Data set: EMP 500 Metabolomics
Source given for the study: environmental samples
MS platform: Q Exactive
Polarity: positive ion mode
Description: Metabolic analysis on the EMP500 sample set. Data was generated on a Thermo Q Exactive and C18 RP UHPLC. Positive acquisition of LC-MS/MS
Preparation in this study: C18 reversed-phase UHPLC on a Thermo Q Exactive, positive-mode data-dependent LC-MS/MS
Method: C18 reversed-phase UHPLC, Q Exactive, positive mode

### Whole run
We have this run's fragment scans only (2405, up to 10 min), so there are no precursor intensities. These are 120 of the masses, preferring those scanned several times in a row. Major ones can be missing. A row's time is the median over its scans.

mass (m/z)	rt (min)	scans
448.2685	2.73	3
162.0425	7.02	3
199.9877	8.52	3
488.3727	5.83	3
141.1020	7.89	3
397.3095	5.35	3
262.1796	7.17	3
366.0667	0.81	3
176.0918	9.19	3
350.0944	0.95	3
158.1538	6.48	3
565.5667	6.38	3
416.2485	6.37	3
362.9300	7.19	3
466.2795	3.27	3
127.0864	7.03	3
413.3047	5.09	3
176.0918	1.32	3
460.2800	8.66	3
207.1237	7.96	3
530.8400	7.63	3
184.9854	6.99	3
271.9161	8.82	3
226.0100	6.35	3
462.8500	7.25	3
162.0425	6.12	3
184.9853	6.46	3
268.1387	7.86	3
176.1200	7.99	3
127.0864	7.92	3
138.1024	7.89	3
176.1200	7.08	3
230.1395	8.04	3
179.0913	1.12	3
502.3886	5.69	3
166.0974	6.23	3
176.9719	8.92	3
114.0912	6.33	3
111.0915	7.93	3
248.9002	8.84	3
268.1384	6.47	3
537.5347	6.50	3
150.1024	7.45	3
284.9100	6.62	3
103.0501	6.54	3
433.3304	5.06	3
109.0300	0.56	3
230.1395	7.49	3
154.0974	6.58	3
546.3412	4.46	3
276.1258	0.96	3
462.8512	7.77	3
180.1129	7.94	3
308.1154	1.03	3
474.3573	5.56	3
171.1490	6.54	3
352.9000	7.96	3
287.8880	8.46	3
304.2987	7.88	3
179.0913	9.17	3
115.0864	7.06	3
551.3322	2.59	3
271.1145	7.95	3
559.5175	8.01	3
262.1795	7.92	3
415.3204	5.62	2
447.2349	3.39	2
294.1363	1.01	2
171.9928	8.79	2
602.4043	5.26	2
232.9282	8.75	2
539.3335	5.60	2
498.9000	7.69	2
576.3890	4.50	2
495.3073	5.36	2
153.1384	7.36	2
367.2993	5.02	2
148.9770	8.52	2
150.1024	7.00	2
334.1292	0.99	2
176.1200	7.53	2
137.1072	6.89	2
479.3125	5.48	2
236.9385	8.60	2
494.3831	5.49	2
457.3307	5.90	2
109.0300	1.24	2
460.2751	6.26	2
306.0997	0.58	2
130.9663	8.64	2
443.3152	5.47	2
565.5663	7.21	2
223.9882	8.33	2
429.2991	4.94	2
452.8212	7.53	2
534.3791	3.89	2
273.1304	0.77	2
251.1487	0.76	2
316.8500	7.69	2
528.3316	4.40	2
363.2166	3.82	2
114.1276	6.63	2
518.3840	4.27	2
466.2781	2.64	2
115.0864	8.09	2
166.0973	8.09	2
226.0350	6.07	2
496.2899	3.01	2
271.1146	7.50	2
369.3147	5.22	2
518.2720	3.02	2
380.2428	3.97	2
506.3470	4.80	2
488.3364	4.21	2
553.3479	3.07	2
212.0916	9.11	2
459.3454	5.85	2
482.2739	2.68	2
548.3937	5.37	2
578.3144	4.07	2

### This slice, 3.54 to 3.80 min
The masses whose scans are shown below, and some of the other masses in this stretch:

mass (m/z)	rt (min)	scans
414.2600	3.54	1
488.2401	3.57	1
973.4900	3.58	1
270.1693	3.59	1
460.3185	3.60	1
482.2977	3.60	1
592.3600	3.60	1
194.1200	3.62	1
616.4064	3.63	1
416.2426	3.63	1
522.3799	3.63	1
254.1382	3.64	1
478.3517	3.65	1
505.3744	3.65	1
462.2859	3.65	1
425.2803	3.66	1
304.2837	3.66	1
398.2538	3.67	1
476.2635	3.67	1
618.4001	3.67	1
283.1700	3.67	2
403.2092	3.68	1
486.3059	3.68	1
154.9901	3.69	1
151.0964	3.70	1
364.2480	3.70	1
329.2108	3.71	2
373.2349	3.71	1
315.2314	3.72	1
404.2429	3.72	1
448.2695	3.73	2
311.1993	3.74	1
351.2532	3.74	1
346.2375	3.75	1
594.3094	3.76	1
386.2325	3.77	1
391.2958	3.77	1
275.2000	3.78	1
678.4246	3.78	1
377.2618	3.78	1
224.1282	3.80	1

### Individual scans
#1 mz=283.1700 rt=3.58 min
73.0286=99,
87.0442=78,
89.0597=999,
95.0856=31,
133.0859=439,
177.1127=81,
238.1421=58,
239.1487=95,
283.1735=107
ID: Low-mass fragments fit 133.0859 C6H13O3+, 89.0597 C4H9O2+, 87.0442 C4H7O2+, 73.0286 C3H5O2+.

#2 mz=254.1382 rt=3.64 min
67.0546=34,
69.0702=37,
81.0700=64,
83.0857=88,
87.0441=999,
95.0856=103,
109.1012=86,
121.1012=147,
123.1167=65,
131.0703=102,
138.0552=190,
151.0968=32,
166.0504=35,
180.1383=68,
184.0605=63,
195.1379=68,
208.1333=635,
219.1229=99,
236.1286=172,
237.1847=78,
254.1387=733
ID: The ion is C13H20NO4+. Estimated probability 1.00.

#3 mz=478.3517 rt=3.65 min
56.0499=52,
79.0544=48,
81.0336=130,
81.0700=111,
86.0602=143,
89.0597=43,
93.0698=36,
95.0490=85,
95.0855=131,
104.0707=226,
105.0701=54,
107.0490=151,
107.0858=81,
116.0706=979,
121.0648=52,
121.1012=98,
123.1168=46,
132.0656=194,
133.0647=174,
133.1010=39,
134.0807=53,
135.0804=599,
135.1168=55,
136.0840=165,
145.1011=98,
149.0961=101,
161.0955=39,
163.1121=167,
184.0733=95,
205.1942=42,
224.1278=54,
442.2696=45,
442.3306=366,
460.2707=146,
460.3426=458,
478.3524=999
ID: The ion is C28H48NO5+. Estimated probability 0.98.

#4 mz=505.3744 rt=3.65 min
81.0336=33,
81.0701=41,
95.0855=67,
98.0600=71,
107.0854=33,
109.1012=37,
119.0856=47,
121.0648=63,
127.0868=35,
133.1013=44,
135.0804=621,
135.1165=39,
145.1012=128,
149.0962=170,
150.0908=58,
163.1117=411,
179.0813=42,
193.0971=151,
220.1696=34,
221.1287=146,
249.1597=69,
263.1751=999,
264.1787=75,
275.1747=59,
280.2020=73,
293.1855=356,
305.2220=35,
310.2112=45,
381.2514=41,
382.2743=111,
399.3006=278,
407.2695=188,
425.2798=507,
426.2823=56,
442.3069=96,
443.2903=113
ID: Low-mass fragments fit 163.1117 C11H15O+, 149.0962 C10H13O+, 145.1012 C11H13+, 135.0804 C9H11O+, 98.0600 C5H8NO+.

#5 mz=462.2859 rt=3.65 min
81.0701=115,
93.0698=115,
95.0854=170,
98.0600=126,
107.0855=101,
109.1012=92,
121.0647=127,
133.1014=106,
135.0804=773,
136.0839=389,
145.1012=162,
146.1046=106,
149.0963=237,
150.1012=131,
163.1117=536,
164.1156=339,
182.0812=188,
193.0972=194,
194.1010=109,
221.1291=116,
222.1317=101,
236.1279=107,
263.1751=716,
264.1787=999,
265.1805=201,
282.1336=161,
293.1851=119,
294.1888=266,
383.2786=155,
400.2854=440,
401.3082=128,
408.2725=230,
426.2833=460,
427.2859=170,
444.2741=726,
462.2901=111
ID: Low-mass fragments fit 163.1117 C11H15O+, 149.0963 C10H13O+, 145.1012 C11H13+, 135.0804 C9H11O+, 95.0854 C7H11+.

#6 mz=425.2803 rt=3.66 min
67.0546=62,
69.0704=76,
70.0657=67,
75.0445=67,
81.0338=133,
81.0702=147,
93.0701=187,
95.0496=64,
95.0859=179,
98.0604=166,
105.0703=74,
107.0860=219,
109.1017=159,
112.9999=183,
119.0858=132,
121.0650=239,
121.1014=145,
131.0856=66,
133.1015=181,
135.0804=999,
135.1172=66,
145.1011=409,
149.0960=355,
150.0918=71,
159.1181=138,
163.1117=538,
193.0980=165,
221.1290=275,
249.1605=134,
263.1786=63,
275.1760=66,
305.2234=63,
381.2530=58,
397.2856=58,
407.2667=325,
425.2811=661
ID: The ion is C26H37N2O3+. Estimated probability 0.98.

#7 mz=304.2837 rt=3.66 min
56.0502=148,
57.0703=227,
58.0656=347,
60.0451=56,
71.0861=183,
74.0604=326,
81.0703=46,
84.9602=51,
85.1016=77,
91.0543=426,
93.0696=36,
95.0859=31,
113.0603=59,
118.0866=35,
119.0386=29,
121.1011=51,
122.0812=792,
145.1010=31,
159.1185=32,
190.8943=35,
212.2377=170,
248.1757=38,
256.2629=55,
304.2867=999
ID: Low-mass fragments fit 122.0812 C4H12NO3+, 91.0543 C7H7+, 74.0604 C3H8NO+, 58.0656 C3H8N+, 57.0703 C4H9+. Formula candidates: C17H38NO3+ 0.76.

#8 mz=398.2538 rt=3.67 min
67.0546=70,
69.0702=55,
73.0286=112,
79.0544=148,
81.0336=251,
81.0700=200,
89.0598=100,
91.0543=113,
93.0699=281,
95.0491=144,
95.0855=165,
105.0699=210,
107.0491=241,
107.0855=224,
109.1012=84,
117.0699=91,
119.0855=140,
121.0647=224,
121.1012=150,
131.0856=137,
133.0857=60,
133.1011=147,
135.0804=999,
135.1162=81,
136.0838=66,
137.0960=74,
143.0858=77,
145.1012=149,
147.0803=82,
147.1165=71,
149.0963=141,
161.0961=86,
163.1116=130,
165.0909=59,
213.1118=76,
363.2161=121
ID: Likely formula C21H32O6 ([M+NH4]+, ion C21H36NO6+). Estimated probability 0.98.

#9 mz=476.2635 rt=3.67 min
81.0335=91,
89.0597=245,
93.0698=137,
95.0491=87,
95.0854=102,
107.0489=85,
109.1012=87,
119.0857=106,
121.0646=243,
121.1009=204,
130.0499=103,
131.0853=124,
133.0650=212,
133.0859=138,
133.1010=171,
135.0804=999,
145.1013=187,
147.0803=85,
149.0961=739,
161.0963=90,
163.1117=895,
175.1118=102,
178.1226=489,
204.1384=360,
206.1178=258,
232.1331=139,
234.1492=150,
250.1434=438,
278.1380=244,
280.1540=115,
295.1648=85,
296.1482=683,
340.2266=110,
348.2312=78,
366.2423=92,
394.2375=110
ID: Fragment formulas: 163.1117 C11H15O+, 135.0804 C9H11O+. Likely formula C26H37NO7 ([M+H]+, ion C26H38NO7+). Estimated probability 0.85.

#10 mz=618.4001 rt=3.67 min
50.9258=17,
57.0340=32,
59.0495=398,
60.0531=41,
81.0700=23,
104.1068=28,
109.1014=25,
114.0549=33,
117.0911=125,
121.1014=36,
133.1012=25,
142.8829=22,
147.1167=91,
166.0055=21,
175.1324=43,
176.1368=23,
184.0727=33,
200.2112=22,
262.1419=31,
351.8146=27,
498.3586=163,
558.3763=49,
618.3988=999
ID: Low-mass fragments fit 147.1167 C11H15+, 121.1014 C9H13+, 117.0911 C6H13O2+, 114.0549 C5H8NO2+, 59.0495 C3H7O+. Formula candidates: C35H56NO8+ 0.69.

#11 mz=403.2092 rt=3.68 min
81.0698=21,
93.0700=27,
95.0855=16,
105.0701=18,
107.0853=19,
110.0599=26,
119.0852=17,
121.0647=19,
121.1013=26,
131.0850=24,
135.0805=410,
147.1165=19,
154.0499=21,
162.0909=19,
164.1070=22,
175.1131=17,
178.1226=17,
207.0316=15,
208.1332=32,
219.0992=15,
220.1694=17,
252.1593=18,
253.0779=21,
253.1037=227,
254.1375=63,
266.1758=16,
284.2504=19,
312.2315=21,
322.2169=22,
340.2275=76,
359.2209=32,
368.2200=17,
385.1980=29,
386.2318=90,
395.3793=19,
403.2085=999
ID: Appears at about the same time as scan 8, and together they fit one molecule, C21H32O6, as [M+NH4]+ there and [M+Na]+ here. Going by this scan only: Low-mass fragments fit 164.1070 C10H14NO+, 135.0805 C9H11O+, 131.0850 C10H11+, 121.1013 C9H13+, 93.0700 C7H9+.

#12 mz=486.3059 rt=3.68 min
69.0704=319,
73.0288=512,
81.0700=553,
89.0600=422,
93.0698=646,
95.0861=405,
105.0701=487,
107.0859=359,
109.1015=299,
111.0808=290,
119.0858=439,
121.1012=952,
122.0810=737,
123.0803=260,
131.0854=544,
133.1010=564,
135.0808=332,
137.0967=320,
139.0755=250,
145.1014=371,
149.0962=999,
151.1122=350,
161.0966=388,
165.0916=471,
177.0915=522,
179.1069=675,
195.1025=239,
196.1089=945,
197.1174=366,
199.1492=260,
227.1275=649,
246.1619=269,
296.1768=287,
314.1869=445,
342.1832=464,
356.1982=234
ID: Tentative composition C25H44NO8+. Estimated probability 0.77.

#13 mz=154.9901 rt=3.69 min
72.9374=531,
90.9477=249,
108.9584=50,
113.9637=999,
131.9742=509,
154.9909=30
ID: Likely inorganic or metal-containing ion. Estimated probability 0.80.

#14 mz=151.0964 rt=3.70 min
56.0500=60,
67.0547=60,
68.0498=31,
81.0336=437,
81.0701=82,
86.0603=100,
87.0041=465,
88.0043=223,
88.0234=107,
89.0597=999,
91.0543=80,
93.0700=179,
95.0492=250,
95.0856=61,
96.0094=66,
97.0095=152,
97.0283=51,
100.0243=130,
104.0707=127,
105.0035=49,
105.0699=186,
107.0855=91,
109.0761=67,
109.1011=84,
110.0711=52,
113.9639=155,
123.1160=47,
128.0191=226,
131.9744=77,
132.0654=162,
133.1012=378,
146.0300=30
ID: Assigned ions: 89.0597 C4H9O2+, 81.0336 C5H5O+. Likely formula C6H14O4 ([M+H]+, ion C6H15O4+).

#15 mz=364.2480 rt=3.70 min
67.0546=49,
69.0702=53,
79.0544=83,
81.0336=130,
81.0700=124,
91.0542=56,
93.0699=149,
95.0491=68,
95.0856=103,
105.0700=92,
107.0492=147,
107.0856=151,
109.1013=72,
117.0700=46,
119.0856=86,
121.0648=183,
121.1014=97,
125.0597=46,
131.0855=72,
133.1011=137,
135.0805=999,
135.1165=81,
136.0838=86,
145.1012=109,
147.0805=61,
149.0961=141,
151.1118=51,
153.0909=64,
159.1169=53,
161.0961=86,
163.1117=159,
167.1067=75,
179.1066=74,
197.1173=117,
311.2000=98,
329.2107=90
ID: The ion is C21H34NO4+. Estimated probability 1.00.

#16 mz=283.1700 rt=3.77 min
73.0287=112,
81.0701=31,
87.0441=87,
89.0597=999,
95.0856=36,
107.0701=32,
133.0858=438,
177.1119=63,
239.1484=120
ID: Low-mass fragments fit 133.0858 C6H13O3+, 89.0597 C4H9O2+, 87.0441 C4H7O2+, 73.0287 C3H5O2+.

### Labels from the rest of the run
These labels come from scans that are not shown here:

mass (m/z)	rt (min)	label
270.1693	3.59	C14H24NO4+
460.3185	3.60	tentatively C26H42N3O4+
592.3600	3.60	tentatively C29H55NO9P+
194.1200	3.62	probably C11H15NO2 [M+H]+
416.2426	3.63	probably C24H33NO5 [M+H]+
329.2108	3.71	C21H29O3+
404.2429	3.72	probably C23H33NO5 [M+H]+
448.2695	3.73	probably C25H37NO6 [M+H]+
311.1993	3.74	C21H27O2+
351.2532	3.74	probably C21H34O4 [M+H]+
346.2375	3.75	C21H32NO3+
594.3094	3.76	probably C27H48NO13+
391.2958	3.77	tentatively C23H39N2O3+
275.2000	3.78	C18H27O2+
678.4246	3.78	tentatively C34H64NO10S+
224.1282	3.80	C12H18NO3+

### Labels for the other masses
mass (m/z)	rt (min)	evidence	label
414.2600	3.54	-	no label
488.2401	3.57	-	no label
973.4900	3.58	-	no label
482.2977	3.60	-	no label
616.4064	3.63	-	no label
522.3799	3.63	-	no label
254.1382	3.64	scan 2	C13H20NO4+
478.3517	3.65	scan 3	C28H48NO5+
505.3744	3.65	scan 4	no label
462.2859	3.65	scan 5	no label
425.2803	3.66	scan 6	C26H37N2O3+
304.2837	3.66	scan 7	no label
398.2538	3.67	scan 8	probably C21H32O6 [M+NH4]+
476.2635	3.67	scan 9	probably C26H37NO7 [M+H]+
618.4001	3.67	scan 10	no label
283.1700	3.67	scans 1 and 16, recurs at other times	no label (perhaps background, or a peak's tail)
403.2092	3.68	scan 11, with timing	probably [M+Na]+ of the molecule that gives 398.2538 (C21H32O6)
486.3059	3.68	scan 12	tentatively C25H44NO8+
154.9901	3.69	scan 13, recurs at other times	probably an inorganic or metal-containing ion (perhaps background, or a peak's tail)
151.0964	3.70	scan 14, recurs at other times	probably C6H14O4 [M+H]+ (perhaps background, or a peak's tail)
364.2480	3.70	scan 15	C21H34NO4+
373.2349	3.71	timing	probably [M+Na]+ of the molecule that gives 351.2532 (C21H34O4)
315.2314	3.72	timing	probably [M+H-2H2O]+ of the molecule that gives 351.2532 (C21H34O4)
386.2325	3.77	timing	probably [M+H-H2O]+ of the molecule that gives 404.2429 (C23H33NO5)
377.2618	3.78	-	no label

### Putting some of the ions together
- At 3.67 min, 2 masses probably come from one molecule, C21H32O6: 398.2538 [M+NH4]+ and 403.2092 [M+Na]+.
- At 3.72 min, 2 masses probably come from one molecule, C23H33NO5: 404.2429 [M+H]+ and 386.2325 [M+H-H2O]+.
- At 3.74 min, 3 masses probably come from one molecule, C21H34O4: 351.2532 [M+H]+, 373.2349 [M+Na]+ and 315.2314 [M+H-2H2O]+.